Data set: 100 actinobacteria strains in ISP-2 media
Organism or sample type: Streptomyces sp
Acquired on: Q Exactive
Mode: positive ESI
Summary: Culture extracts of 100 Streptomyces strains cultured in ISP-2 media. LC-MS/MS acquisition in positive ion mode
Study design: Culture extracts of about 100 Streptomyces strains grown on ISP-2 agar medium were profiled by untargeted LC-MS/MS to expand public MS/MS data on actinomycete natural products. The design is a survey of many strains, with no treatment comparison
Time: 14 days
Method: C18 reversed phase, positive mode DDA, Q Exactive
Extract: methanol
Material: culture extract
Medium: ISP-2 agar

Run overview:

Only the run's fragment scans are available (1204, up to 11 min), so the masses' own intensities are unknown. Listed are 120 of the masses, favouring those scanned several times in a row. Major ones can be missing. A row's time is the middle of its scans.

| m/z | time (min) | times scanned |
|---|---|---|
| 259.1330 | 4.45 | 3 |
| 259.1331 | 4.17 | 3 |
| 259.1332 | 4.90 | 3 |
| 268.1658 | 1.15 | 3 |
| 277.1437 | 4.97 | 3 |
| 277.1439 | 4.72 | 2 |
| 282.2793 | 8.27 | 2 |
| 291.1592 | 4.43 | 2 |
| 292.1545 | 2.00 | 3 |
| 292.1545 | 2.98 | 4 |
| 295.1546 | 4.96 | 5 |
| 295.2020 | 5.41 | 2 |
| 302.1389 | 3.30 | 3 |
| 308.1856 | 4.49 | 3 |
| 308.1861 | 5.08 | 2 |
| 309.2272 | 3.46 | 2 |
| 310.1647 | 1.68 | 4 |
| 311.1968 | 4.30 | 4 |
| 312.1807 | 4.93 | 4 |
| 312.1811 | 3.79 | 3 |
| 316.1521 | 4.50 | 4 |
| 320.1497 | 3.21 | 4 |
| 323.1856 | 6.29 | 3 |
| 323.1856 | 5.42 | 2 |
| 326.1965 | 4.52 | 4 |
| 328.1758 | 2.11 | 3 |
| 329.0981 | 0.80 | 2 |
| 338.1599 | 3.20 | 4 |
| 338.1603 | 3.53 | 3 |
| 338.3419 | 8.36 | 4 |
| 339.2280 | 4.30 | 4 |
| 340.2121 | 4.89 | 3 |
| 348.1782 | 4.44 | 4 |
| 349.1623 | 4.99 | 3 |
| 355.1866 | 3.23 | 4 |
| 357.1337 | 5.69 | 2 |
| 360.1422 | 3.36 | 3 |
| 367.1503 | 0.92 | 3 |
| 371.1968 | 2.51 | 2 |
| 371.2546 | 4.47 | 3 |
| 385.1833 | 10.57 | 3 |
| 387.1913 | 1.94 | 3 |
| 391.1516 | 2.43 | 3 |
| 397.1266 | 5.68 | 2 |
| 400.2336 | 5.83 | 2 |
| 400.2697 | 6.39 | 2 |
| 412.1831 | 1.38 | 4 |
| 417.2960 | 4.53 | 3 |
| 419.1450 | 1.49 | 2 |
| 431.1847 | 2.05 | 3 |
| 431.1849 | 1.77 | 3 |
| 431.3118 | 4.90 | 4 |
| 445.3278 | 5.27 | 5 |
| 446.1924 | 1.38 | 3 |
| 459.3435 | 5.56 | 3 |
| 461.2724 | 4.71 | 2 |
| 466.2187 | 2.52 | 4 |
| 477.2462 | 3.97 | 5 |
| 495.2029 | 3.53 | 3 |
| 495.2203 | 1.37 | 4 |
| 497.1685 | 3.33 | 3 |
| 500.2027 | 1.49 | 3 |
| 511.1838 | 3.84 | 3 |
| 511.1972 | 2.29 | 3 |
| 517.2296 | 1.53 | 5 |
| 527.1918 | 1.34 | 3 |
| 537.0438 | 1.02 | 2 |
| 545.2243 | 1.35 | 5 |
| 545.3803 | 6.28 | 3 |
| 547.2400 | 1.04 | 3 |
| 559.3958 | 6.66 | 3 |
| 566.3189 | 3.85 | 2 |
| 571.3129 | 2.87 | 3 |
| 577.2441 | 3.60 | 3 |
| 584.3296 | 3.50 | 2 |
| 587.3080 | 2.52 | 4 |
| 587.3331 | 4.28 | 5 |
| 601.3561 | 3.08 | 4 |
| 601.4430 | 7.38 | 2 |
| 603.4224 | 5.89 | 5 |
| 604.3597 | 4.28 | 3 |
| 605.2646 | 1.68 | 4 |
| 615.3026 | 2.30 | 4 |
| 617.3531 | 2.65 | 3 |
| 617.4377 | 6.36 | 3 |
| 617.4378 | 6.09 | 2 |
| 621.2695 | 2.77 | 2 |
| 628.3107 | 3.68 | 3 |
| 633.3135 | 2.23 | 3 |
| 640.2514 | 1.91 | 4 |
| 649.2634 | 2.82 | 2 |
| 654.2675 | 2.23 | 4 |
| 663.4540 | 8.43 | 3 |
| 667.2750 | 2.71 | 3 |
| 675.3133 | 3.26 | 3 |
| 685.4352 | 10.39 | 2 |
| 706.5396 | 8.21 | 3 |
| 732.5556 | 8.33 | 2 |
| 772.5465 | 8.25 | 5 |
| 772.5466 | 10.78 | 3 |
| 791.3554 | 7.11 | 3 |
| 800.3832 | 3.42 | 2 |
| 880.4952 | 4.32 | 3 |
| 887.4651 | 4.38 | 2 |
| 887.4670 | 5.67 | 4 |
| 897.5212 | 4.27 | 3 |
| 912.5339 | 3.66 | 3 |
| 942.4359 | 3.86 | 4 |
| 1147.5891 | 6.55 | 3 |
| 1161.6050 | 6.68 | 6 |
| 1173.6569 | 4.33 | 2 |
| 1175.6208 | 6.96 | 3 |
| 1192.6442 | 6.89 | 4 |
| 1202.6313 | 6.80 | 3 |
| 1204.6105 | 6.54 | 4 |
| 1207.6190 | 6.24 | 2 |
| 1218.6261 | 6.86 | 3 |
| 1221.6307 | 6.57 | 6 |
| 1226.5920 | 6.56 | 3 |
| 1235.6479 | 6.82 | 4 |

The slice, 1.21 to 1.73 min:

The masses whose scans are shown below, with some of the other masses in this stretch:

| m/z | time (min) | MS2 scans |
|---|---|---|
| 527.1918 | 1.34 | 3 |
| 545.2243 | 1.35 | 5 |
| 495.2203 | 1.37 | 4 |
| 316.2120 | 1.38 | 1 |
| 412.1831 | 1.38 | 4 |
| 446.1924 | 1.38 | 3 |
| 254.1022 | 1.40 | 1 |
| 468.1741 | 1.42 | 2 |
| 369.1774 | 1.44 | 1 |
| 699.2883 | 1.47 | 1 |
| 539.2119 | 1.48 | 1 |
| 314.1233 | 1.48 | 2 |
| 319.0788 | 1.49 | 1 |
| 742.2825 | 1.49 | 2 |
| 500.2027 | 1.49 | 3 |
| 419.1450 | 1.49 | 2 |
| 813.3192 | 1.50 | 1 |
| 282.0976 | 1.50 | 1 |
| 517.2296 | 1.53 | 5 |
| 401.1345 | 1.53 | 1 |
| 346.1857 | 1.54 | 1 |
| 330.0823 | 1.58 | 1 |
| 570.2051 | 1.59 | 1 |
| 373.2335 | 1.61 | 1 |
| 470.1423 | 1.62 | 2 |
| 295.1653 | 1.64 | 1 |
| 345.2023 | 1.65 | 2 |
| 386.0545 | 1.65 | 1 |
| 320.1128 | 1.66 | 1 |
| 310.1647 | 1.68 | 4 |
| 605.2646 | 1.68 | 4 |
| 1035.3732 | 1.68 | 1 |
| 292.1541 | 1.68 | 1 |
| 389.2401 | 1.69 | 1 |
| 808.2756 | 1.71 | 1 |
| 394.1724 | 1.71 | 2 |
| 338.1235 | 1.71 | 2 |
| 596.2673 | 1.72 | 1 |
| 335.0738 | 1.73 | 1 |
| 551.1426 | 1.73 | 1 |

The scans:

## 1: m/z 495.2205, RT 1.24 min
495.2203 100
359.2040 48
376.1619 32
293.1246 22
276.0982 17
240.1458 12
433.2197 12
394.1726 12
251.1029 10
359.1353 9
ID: Likely formula C21H30N6O8 ([M+H]+, ion C21H31N6O8+). (p = 1.00). Likely class: Carboxylic acids and derivatives.
Assigned peaks:
240.1458: C10H18N5O2+
276.0982: C13H14N3O4+
359.1353: C17H19N4O5+ (loss of C4H12N2O3)
359.2040: C14H27N6O5+ (loss of C7H4O3)
376.1619: C17H22N5O5+ (loss of C4H9NO3)
394.1726: C17H24N5O6+ (loss of C4H7NO2)
433.2197: C20H29N6O5+ (loss of CH2O3)
495.2203: precursor

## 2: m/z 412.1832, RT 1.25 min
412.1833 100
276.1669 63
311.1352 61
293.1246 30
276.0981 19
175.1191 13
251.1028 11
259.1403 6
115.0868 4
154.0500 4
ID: Likely formula C17H25N5O7 ([M+H]+, ion C17H26N5O7+). (p = 1.00). Likely class: Carboxylic acids and derivatives.
Assigned peaks:
115.0868: C5H11N2O+
154.0500: C7H8NO3+
175.1191: C6H15N4O2+
251.1028: C12H15N2O4+ (loss of C5H11N3O3)
259.1403: C10H19N4O4+ (loss of C7H7NO3)
276.0981: C13H14N3O4+ (loss of C4H12N2O3)
276.1669: C10H22N5O4+ (loss of C7H4O3)
293.1246: C13H17N4O4+ (loss of C4H9NO3)
311.1352: C13H19N4O5+ (loss of C4H7NO2)
412.1833: precursor
Structure candidates for C17H25N5O7 [M+H]+, most likely first:
Benarthin, CC(O)C(NC(=O)C(CCCNC(=N)N)NC(=O)c1cccc(O)c1O)C(=O)O 0.47
other 0.53

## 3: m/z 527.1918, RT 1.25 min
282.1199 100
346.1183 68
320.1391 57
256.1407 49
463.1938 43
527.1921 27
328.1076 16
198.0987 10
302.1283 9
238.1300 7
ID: No annotation.

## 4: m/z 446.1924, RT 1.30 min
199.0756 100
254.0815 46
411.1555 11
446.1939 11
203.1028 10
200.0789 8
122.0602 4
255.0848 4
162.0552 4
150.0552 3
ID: Losses from the precursor: H2O + NH3 to 411.1555. Tentative formulas, best first: C22H28N3O7+ 0.78. If right, neutral C22H27N3O7, [M+H]+. Under C22H28N3O7+: fragments: 411.1555 C22H23N2O6+, 254.0815 C15H12NO3+, 203.1028 C8H15N2O4+, 199.0756 C13H11O2+.

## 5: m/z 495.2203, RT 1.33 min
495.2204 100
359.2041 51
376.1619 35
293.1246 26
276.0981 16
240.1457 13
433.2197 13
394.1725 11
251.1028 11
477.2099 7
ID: Likely formula C21H30N6O8 ([M+H]+, ion C21H31N6O8+). (p = 1.00).
Assigned peaks:
276.0981: C13H14N3O4+
359.2041: C14H27N6O5+ (loss of C7H4O3)
376.1619: C17H22N5O5+ (loss of C4H9NO3)
394.1725: C17H24N5O6+ (loss of C4H7NO2)
433.2197: C20H29N6O5+ (loss of CH2O3)
477.2099: C21H29N6O7+ (loss of H2O)
495.2204: precursor

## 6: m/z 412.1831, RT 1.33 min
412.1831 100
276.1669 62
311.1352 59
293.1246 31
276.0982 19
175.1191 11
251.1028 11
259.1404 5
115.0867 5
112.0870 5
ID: Likely formula C17H25N5O7 ([M+H]+, ion C17H26N5O7+). (p = 1.00). Likely class: Carboxylic acids and derivatives.
Assigned peaks:
112.0870: C5H10N3+
115.0867: C5H11N2O+
175.1191: C6H15N4O2+
251.1028: C12H15N2O4+ (loss of C5H11N3O3)
259.1404: C10H19N4O4+ (loss of C7H7NO3)
276.0982: C13H14N3O4+ (loss of C4H12N2O3)
276.1669: C10H22N5O4+ (loss of C7H4O3)
293.1246: C13H17N4O4+ (loss of C4H9NO3)
311.1352: C13H19N4O5+ (loss of C4H7NO2)
412.1831: precursor
Structure candidates for C17H25N5O7 [M+H]+, most likely first:
Benarthin, CC(O)C(NC(=O)C(CCCNC(=N)N)NC(=O)c1cccc(O)c1O)C(=O)O 0.47
other 0.53

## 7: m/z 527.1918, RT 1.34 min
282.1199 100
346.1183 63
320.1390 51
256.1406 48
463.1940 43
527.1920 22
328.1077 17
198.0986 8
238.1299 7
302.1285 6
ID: Not annotated.

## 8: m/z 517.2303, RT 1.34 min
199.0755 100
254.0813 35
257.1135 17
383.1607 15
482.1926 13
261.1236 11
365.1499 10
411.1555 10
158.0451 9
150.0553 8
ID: Tentative composition C25H33N4O8+. (p = 0.81).
Assigned peaks:
150.0553: C8H8NO2+
158.0451: C6H8NO4+
199.0755: C13H11O2+
254.0813: C15H12NO3+
257.1135: C11H17N2O5+
261.1236: C14H17N2O3+
365.1499: C21H21N2O4+ (loss of C4H12N2O4)
383.1607: C21H23N2O5+ (loss of C4H10N2O3)
411.1555: C22H23N2O6+ (loss of C3H10N2O2)
482.1926: C25H28N3O7+ (loss of H2O + NH3)

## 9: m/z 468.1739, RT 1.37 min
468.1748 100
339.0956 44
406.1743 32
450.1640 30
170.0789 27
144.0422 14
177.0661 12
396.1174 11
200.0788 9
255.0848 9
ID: Tentative composition C22H25F3N3O5+. (p = 0.53).
Assigned peaks:
170.0789: C6H11F3NO+
177.0661: C9H9N2O2+
200.0788: C8H12N2O4+•
255.0848: C10H14F3O4+
396.1174: C18H17F3N3O4+ (loss of C4H8O)
406.1743: C21H23F3N3O2+ (loss of CH2O3)
450.1640: C22H23F3N3O4+ (loss of H2O)
468.1748: precursor

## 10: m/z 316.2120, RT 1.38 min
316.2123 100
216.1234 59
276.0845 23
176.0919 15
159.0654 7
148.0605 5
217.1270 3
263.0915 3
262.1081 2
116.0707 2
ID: Likely formula C16H29NO5 ([M+H]+, ion C16H30NO5+). (p = 0.79).
Assigned peaks:
148.0605: C5H10NO4+ (loss of C11H20O)
159.0654: C7H11O4+ (loss of C9H19NO)
176.0919: C7H14NO4+ (loss of C9H16O)
216.1234: C10H18NO4+ (loss of C6H12O)
316.2123: precursor
Structure candidates for C16H29NO5 [M+H]+, most likely first:
COC(=O)CCC(=O)OCCN1C(C)(C)CC(O)CC1(C)C 0.19
C=C(CC(=O)OC)OOCCN1C(C)(C)CC(O)CC1(C)C 0.15
other 0.66

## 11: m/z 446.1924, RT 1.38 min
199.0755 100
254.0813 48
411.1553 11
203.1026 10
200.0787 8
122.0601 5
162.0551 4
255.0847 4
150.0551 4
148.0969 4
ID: Losses from the precursor: H2O + NH3 to 411.1553. Tentative formulas, best first: C22H28N3O7+ 0.51. If right, neutral C22H27N3O7, [M+H]+. Under C22H28N3O7+: fragments: 411.1553 C22H23N2O6+, 254.0813 C15H12NO3+, 203.1026 C8H15N2O4+, 199.0755 C13H11O2+, 162.0551 C9H8NO2+, 150.0551 C8H8NO2+, 122.0601 C7H8NO+.

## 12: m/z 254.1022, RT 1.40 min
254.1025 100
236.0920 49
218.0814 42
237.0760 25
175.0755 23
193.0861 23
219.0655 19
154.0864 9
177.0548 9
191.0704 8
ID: Ion formula C12H16NO5+; adduct and structure open. (p = 1.00).
Assigned peaks:
154.0864: C8H12NO2+ (loss of C4H4O3)
175.0755: C11H11O2+ (loss of CH5NO3)
177.0548: C10H9O3+ (loss of C2H7NO2)
191.0704: C11H11O3+ (loss of CH5NO2)
193.0861: C11H13O3+ (loss of CH3NO2)
218.0814: C12H12NO3+ (loss of 2 H2O)
219.0655: C12H11O4+ (loss of H2O + NH3)
236.0920: C12H14NO4+ (loss of H2O)
237.0760: C12H13O5+ (loss of NH3)
254.1025: precursor

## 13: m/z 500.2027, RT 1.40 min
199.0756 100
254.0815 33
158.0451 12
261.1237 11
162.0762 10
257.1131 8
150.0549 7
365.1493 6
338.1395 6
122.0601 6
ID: Likely formula C25H29N3O8 ([M+H]+, ion C25H30N3O8+). (p = 0.97).
Assigned peaks:
122.0601: C7H8NO+
150.0549: C8H8NO2+
158.0451: C6H8NO4+
162.0762: C6H12NO4+
199.0756: C13H11O2+
254.0815: C15H12NO3+
257.1131: C11H17N2O5+
261.1237: C14H17N2O3+
338.1395: C20H20NO4+ (loss of C5H10N2O4)
365.1493: C21H21N2O4+ (loss of C4H9NO4)

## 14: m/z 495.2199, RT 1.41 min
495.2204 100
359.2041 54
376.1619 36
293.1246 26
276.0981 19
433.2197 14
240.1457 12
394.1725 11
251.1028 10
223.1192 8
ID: Likely formula C21H30N6O8 ([M+H]+, ion C21H31N6O8+). (p = 1.00).
Assigned peaks:
223.1192: C10H15N4O2+
276.0981: C13H14N3O4+
359.2041: C14H27N6O5+ (loss of C7H4O3)
376.1619: C17H22N5O5+ (loss of C4H9NO3)
394.1725: C17H24N5O6+ (loss of C4H7NO2)
433.2197: C20H29N6O5+ (loss of CH2O3)
495.2204: precursor

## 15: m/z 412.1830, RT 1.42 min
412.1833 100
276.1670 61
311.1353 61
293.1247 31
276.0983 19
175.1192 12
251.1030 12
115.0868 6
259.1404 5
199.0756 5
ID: Likely formula C17H25N5O7 ([M+H]+, ion C17H26N5O7+). (p = 1.00).
Assigned peaks:
115.0868: C5H11N2O+
175.1192: C6H15N4O2+
199.0756: C13H11O2+
251.1030: C12H15N2O4+ (loss of C5H11N3O3)
259.1404: C10H19N4O4+ (loss of C7H7NO3)
276.0983: C13H14N3O4+ (loss of C4H12N2O3)
276.1670: C10H22N5O4+ (loss of C7H4O3)
293.1247: C13H17N4O4+ (loss of C4H9NO3)
311.1353: C13H19N4O5+ (loss of C4H7NO2)
412.1833: precursor
Structure candidates for C17H25N5O7 [M+H]+, most likely first:
Benarthin, CC(O)C(NC(=O)C(CCCNC(=N)N)NC(=O)c1cccc(O)c1O)C(=O)O 0.47
other 0.53

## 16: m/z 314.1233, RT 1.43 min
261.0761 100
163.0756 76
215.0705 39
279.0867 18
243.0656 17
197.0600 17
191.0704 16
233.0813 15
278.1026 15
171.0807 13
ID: Ion formula C14H20NO7+; adduct and structure open. (p = 0.99).
Assigned peaks:
163.0756: C10H11O2+ (loss of C4H9NO5)
171.0807: C12H11O+
191.0704: C11H11O3+ (loss of C3H9NO4)
197.0600: C13H9O2+
215.0705: C13H11O3+
233.0813: C13H13O4+
243.0656: C14H11O4+
261.0761: C14H13O5+ (loss of 2 H2O + NH3)
278.1026: C14H16NO5+ (loss of 2 H2O)
279.0867: C14H15O6+ (loss of H2O + NH3)

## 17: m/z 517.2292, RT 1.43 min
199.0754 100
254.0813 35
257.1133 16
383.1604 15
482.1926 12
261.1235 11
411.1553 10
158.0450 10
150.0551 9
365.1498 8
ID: Elutes with scan 13, and the two masses fit one molecule, C25H29N3O8, as [M+H]+ there and [M+NH4]+ here. The ion is then C25H33N4O8+.
Assigned peaks:
150.0551: C8H8NO2+
158.0450: C6H8NO4+
199.0754: C13H11O2+
254.0813: C15H12NO3+
257.1133: C11H17N2O5+
261.1235: C14H17N2O3+
365.1498: C21H21N2O4+ (loss of C4H12N2O4)
383.1604: C21H23N2O5+ (loss of C4H10N2O3)
411.1553: C22H23N2O6+ (loss of C3H10N2O2)
482.1926: C25H28N3O7+ (loss of H2O + NH3)

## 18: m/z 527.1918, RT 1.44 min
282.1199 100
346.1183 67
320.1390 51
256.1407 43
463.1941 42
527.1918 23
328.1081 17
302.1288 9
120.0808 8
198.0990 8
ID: Fragments with one fitting formula: 120.0808 C8H10N+.

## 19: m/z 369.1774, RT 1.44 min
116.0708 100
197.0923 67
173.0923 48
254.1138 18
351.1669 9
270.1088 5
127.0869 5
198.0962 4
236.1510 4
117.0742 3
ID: Tentative composition C16H25N4O6+. (p = 0.85).
Assigned peaks:
116.0708: C5H10NO2+
127.0869: C6H11N2O+
173.0923: C7H13N2O3+ (loss of C9H12N2O3)
197.0923: C9H13N2O3+ (loss of C7H12N2O3)
254.1138: C11H16N3O4+ (loss of C5H9NO2)
270.1088: C11H16N3O5+ (loss of C5H9NO)
351.1669: C16H23N4O5+ (loss of H2O)

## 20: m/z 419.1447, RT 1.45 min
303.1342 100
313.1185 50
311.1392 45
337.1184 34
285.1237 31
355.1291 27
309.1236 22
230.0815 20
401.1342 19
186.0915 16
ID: Likely formula C20H22N2O8 ([M+H]+, ion C20H23N2O8+). (p = 0.84).
Assigned peaks:
186.0915: C12H12NO+
230.0815: C13H12NO3+ (loss of C7H11NO5)
285.1237: C16H17N2O3+ (loss of C4H6O5)
303.1342: C16H19N2O4+ (loss of C4H4O4)
309.1236: C18H17N2O3+ (loss of C2H6O5)
311.1392: C18H19N2O3+ (loss of C2H4O5)
313.1185: C17H17N2O4+ (loss of C3H6O4)
337.1184: C19H17N2O4+
355.1291: C19H19N2O5+ (loss of CH2O2 + H2O)
401.1342: C20H21N2O7+ (loss of H2O)

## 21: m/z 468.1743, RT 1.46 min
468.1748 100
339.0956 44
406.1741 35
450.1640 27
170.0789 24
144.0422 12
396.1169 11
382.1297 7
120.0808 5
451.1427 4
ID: Tentative composition C22H25F3N3O5+. (p = 0.53).
Assigned peaks:
120.0808: C8H10N+
170.0789: C6H11F3NO+
396.1169: C18H17F3N3O4+ (loss of C4H8O)
406.1741: C21H23F3N3O2+ (loss of CH2O3)
450.1640: C22H23F3N3O4+ (loss of H2O)
468.1748: precursor

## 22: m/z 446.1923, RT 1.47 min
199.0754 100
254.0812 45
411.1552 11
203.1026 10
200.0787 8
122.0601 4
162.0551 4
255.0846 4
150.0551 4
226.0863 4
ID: Losses from the precursor: H2O + NH3 to 411.1552. Tentative formulas, best first: C22H28N3O7+ 0.79. If right, neutral C22H27N3O7, [M+H]+. Under C22H28N3O7+: assigned product ions: 411.1552 C22H23N2O6+, 254.0812 C15H12NO3+, 203.1026 C8H15N2O4+, 199.0754 C13H11O2+, 162.0551 C9H8NO2+, 122.0601 C7H8NO+.

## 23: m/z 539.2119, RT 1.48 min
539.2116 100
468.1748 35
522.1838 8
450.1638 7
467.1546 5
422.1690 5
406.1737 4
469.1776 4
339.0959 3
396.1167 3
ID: Tentative composition C25H32N4NaO8+. This ion alone may not settle the call. (p = 0.78).
Assigned peaks:
339.0959: C16H16N2NaO5+
396.1167: C18H19N3NaO6+ (loss of C7H13NO2)
406.1737: C21H25N3NaO4+ (loss of C4H7NO4)
422.1690: C21H25N3NaO5+ (loss of C4H7NO3)
450.1638: C22H25N3NaO6+ (loss of C3H7NO2)
522.1838: C25H29N3NaO8+ (loss of NH3)
539.2116: precursor

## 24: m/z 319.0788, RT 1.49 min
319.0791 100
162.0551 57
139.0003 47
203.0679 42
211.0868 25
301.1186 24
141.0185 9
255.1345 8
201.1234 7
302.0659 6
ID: Ion formula C14H16NaO7+; adduct and structure open. This ion alone may not settle the call.

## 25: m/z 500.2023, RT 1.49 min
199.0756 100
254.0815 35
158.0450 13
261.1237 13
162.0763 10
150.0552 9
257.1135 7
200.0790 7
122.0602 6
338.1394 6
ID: Likely formula C25H29N3O8 ([M+H]+, ion C25H30N3O8+). (p = 0.97).
Assigned peaks:
122.0602: C7H8NO+
150.0552: C8H8NO2+
158.0450: C6H8NO4+
162.0763: C6H12NO4+
199.0756: C13H11O2+
254.0815: C15H12NO3+
257.1135: C11H17N2O5+
261.1237: C14H17N2O3+
338.1394: C20H20NO4+ (loss of C5H10N2O4)

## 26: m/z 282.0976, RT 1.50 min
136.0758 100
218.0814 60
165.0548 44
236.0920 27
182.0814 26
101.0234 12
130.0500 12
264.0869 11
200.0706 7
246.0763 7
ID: [M+H]+ of C13H15NO6, probably O=C(O)CCC(=O)NC(Cc1ccc(O)cc1)C(=O)O. (p = 0.74).
Assigned peaks:
101.0234: C4H5O3+ from *C(=O)CCC(=O)O
130.0500: C5H8NO3+ (loss of C8H8O3)
136.0758: C8H10NO+ tyrosine immonium
165.0548: C9H9O3+ from *C(Cc1ccc(O)cc1)C(=O)O
182.0814: C9H12NO3+ from *NC(Cc1ccc(O)cc1)C(=O)O
200.0706: C12H10NO2+
218.0814: C12H12NO3+ (loss of CH2O2 + H2O)
236.0920: C12H14NO4+ (loss of CH2O2)
246.0763: C13H12NO4+ (loss of 2 H2O)
264.0869: C13H14NO5+ (loss of H2O)
Structure candidates for C13H15NO6 [M+H]+, most likely first:
O=C(O)CCC(=O)NC(Cc1ccc(O)cc1)C(=O)O 0.74
other 0.26

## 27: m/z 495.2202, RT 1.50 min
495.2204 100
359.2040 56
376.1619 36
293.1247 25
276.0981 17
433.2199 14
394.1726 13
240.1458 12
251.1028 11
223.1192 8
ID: Likely formula C21H30N6O8 ([M+H]+, ion C21H31N6O8+). (p = 1.00).
Assigned peaks:
223.1192: C10H15N4O2+
240.1458: C10H18N5O2+
251.1028: C12H15N2O4+
276.0981: C13H14N3O4+
359.2040: C14H27N6O5+ (loss of C7H4O3)
376.1619: C17H22N5O5+ (loss of C4H9NO3)
394.1726: C17H24N5O6+ (loss of C4H7NO2)
433.2199: C20H29N6O5+ (loss of CH2O3)
495.2204: precursor

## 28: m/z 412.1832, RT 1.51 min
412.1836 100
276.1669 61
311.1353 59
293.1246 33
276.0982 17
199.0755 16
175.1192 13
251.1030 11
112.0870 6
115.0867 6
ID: Likely formula C17H25N5O7 ([M+H]+, ion C17H26N5O7+). (p = 0.98).
Assigned peaks:
112.0870: C5H10N3+
115.0867: C5H11N2O+
175.1192: C6H15N4O2+
199.0755: C13H11O2+
251.1030: C12H15N2O4+ (loss of C5H11N3O3)
276.0982: C13H14N3O4+ (loss of C4H12N2O3)
276.1669: C10H22N5O4+ (loss of C7H4O3)
293.1246: C13H17N4O4+ (loss of C4H9NO3)
311.1353: C13H19N4O5+ (loss of C4H7NO2)
412.1836: precursor
Structure candidates for C17H25N5O7 [M+H]+, most likely first:
Benarthin, CC(O)C(NC(=O)C(CCCNC(=N)N)NC(=O)c1cccc(O)c1O)C(=O)O 0.47
other 0.53

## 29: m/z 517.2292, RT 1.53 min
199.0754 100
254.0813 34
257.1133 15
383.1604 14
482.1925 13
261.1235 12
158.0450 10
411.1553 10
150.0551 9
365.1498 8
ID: Elutes with scan 13, and together they fit one molecule, C25H29N3O8, as [M+H]+ there and [M+NH4]+ here. The ion is then C25H33N4O8+.
Assigned peaks:
150.0551: C8H8NO2+
158.0450: C6H8NO4+
199.0754: C13H11O2+
254.0813: C15H12NO3+
257.1133: C11H17N2O5+
261.1235: C14H17N2O3+
365.1498: C21H21N2O4+ (loss of C4H12N2O4)
383.1604: C21H23N2O5+ (loss of C4H10N2O3)
411.1553: C22H23N2O6+ (loss of C3H10N2O2)
482.1925: C25H28N3O7+ (loss of H2O + NH3)

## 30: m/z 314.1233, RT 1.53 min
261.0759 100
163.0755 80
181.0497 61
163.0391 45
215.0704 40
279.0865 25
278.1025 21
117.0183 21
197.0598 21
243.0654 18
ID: Ion formula C14H20NO7+; adduct and structure open. (p = 0.99).
Assigned peaks:
117.0183: C4H5O4+ (loss of C10H15NO3)
163.0391: C9H7O3+ (loss of C5H13NO4)
163.0755: C10H11O2+ (loss of C4H9NO5)
181.0497: C9H9O4+ (loss of C5H11NO3)
197.0598: C13H9O2+
215.0704: C13H11O3+
243.0654: C14H11O4+
261.0759: C14H13O5+ (loss of 2 H2O + NH3)
278.1025: C14H16NO5+ (loss of 2 H2O)
279.0865: C14H15O6+ (loss of H2O + NH3)

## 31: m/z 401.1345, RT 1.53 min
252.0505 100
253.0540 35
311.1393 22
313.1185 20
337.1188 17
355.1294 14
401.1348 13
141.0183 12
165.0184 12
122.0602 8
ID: Elutes with scan 20, and the two masses fit one molecule, C20H22N2O8, as [M+H]+ there and [M+H-H2O]+ here. That would make the ion C20H21N2O7+.
Assigned peaks:
122.0602: C7H8NO+
141.0183: C6H5O4+
165.0184: C8H5O4+
252.0505: C11H10NO6+ (loss of C9H11NO)
311.1393: C18H19N2O3+ (loss of C2H2O4)
313.1185: C17H17N2O4+ (loss of C3H4O3)
337.1188: C19H17N2O4+ (loss of CH2O2 + H2O)
355.1294: C19H19N2O5+ (loss of CH2O2)
401.1348: precursor

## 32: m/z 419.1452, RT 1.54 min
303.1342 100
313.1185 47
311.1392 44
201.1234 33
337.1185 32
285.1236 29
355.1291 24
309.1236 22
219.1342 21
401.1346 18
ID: Likely formula C20H22N2O8 ([M+H]+, ion C20H23N2O8+). (p = 0.84).
Assigned peaks:
201.1234: C9H17N2O3+
285.1236: C16H17N2O3+ (loss of C4H6O5)
303.1342: C16H19N2O4+ (loss of C4H4O4)
309.1236: C18H17N2O3+ (loss of C2H6O5)
311.1392: C18H19N2O3+ (loss of C2H4O5)
313.1185: C17H17N2O4+ (loss of C3H6O4)
337.1185: C19H17N2O4+
355.1291: C19H19N2O5+ (loss of CH2O2 + H2O)
401.1346: C20H21N2O7+ (loss of H2O)

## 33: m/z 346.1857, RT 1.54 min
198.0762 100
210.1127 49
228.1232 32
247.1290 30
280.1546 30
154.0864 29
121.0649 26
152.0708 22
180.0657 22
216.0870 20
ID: Likely formula C16H27NO7 ([M+H]+, ion C16H28NO7+). (p = 0.83).
Assigned peaks:
121.0649: C8H9O+
152.0708: C8H10NO2+ (loss of C8H18O5)
154.0864: C8H12NO2+ (loss of C8H16O5)
180.0657: C9H10NO3+
198.0762: C9H12NO4+ (loss of C7H16O3)
210.1127: C11H16NO3+ (loss of C5H12O4)
216.0870: C9H14NO5+ (loss of C7H14O2)
228.1232: C11H18NO4+ (loss of C5H10O3)
280.1546: C15H22NO4+

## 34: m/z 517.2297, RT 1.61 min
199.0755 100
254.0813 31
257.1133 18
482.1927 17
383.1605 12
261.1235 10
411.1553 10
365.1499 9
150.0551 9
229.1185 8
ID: This mass peaks at the same time as that of scan 13, and the two masses fit one molecule, C25H29N3O8, as [M+H]+ there and [M+NH4]+ here. So this ion is probably C25H33N4O8+.
Assigned peaks:
150.0551: C8H8NO2+
199.0755: C13H11O2+
229.1185: C10H17N2O4+
254.0813: C15H12NO3+
257.1133: C11H17N2O5+
261.1235: C14H17N2O3+
365.1499: C21H21N2O4+ (loss of C4H12N2O4)
383.1605: C21H23N2O5+ (loss of C4H10N2O3)
411.1553: C22H23N2O6+ (loss of C3H10N2O2)
482.1927: C25H28N3O7+ (loss of H2O + NH3)

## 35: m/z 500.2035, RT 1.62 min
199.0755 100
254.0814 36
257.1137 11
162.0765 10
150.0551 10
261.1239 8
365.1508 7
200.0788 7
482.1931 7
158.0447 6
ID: Likely formula C25H29N3O8 ([M+H]+, ion C25H30N3O8+). (p = 0.96).
Assigned peaks:
150.0551: C8H8NO2+
158.0447: C6H8NO4+
162.0765: C6H12NO4+
199.0755: C13H11O2+
254.0814: C15H12NO3+
257.1137: C11H17N2O5+
261.1239: C14H17N2O3+
365.1508: C21H21N2O4+ (loss of C4H9NO4)
482.1931: C25H28N3O7+ (loss of H2O)

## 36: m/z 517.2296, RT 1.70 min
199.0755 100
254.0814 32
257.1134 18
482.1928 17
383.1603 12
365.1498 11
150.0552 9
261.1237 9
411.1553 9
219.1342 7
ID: This mass peaks at the same time as that of scan 13, and the two masses fit one molecule, C25H29N3O8, as [M+H]+ there and [M+NH4]+ here. That would make the ion C25H33N4O8+.
Assigned peaks:
150.0552: C8H8NO2+
199.0755: C13H11O2+
219.1342: C9H19N2O4+
254.0814: C15H12NO3+
257.1134: C11H17N2O5+
261.1237: C14H17N2O3+
365.1498: C21H21N2O4+ (loss of C4H12N2O4)
383.1603: C21H23N2O5+ (loss of C4H10N2O3)
411.1553: C22H23N2O6+ (loss of C3H10N2O2)
482.1928: C25H28N3O7+ (loss of H2O + NH3)

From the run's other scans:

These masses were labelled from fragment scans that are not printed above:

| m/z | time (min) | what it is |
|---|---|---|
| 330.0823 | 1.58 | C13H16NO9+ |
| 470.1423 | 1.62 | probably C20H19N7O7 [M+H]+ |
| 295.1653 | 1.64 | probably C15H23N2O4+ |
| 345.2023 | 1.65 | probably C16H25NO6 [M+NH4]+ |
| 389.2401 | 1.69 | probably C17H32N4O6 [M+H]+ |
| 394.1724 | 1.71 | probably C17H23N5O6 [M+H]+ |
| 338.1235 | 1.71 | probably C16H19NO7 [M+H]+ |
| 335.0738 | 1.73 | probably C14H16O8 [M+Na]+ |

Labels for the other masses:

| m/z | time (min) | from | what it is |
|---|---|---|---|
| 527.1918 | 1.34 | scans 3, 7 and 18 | unknown |
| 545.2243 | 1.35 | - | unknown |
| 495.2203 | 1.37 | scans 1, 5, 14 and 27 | probably C21H30N6O8 [M+H]+ |
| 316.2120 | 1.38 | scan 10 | probably C16H29NO5 [M+H]+ |
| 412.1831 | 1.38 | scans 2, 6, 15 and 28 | probably C17H25N5O7 [M+H]+ |
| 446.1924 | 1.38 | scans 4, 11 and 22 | unknown |
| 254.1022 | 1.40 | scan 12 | C12H16NO5+ |
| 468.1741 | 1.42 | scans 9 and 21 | tentatively C22H25F3N3O5+ |
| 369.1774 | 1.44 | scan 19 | tentatively C16H25N4O6+ |
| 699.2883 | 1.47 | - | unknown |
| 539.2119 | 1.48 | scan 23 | tentatively C25H32N4NaO8+ |
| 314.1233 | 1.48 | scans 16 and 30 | C14H20NO7+ |
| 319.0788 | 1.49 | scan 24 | probably C14H16NaO7+ |
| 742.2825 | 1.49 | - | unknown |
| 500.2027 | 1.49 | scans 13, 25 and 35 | probably C25H29N3O8 [M+H]+ |
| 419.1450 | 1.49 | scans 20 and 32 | probably C20H22N2O8 [M+H]+ |
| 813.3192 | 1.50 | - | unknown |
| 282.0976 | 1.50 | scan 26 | likely O=C(O)CCC(=O)NC(Cc1ccc(O)cc1)C(=O)O, C13H15NO6 [M+H]+ |
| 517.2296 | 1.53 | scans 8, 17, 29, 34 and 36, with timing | probably [M+NH4]+ of the molecule that gives 500.2027 (C25H29N3O8) |
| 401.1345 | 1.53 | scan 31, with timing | probably [M+H-H2O]+ of the molecule that gives 419.1450 (C20H22N2O8) |
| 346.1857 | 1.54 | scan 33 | probably C16H27NO7 [M+H]+ |
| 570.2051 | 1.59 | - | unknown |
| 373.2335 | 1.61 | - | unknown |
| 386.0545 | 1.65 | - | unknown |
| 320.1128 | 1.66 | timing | probably [M+H-H2O]+ of the molecule that gives 338.1235 (C16H19NO7) |
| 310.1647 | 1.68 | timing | probably [M+H-H2O]+ of the molecule that gives 345.2023 (C16H25NO6) |
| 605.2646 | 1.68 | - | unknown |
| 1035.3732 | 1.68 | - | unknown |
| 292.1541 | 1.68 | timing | probably [M+H-2H2O]+ of the molecule that gives 345.2023 (C16H25NO6) |
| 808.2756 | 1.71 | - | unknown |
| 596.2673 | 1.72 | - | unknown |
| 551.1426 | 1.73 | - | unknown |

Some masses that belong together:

- At 1.49 min, 2 masses probably come from one molecule, C25H29N3O8: 500.2027 [M+H]+ and 517.2296 [M+NH4]+.
- At 1.49 min, 2 masses probably come from one molecule, C20H22N2O8: 419.1450 [M+H]+ and 401.1345 [M+H-H2O]+.
- At 1.65 min, 3 masses probably come from one molecule, C16H25NO6: 345.2023 [M+NH4]+, 310.1647 [M+H-H2O]+ and 292.1541 [M+H-2H2O]+.
- At 1.71 min, 2 masses probably come from one molecule, C16H19NO7: 338.1235 [M+H]+ and 320.1128 [M+H-H2O]+.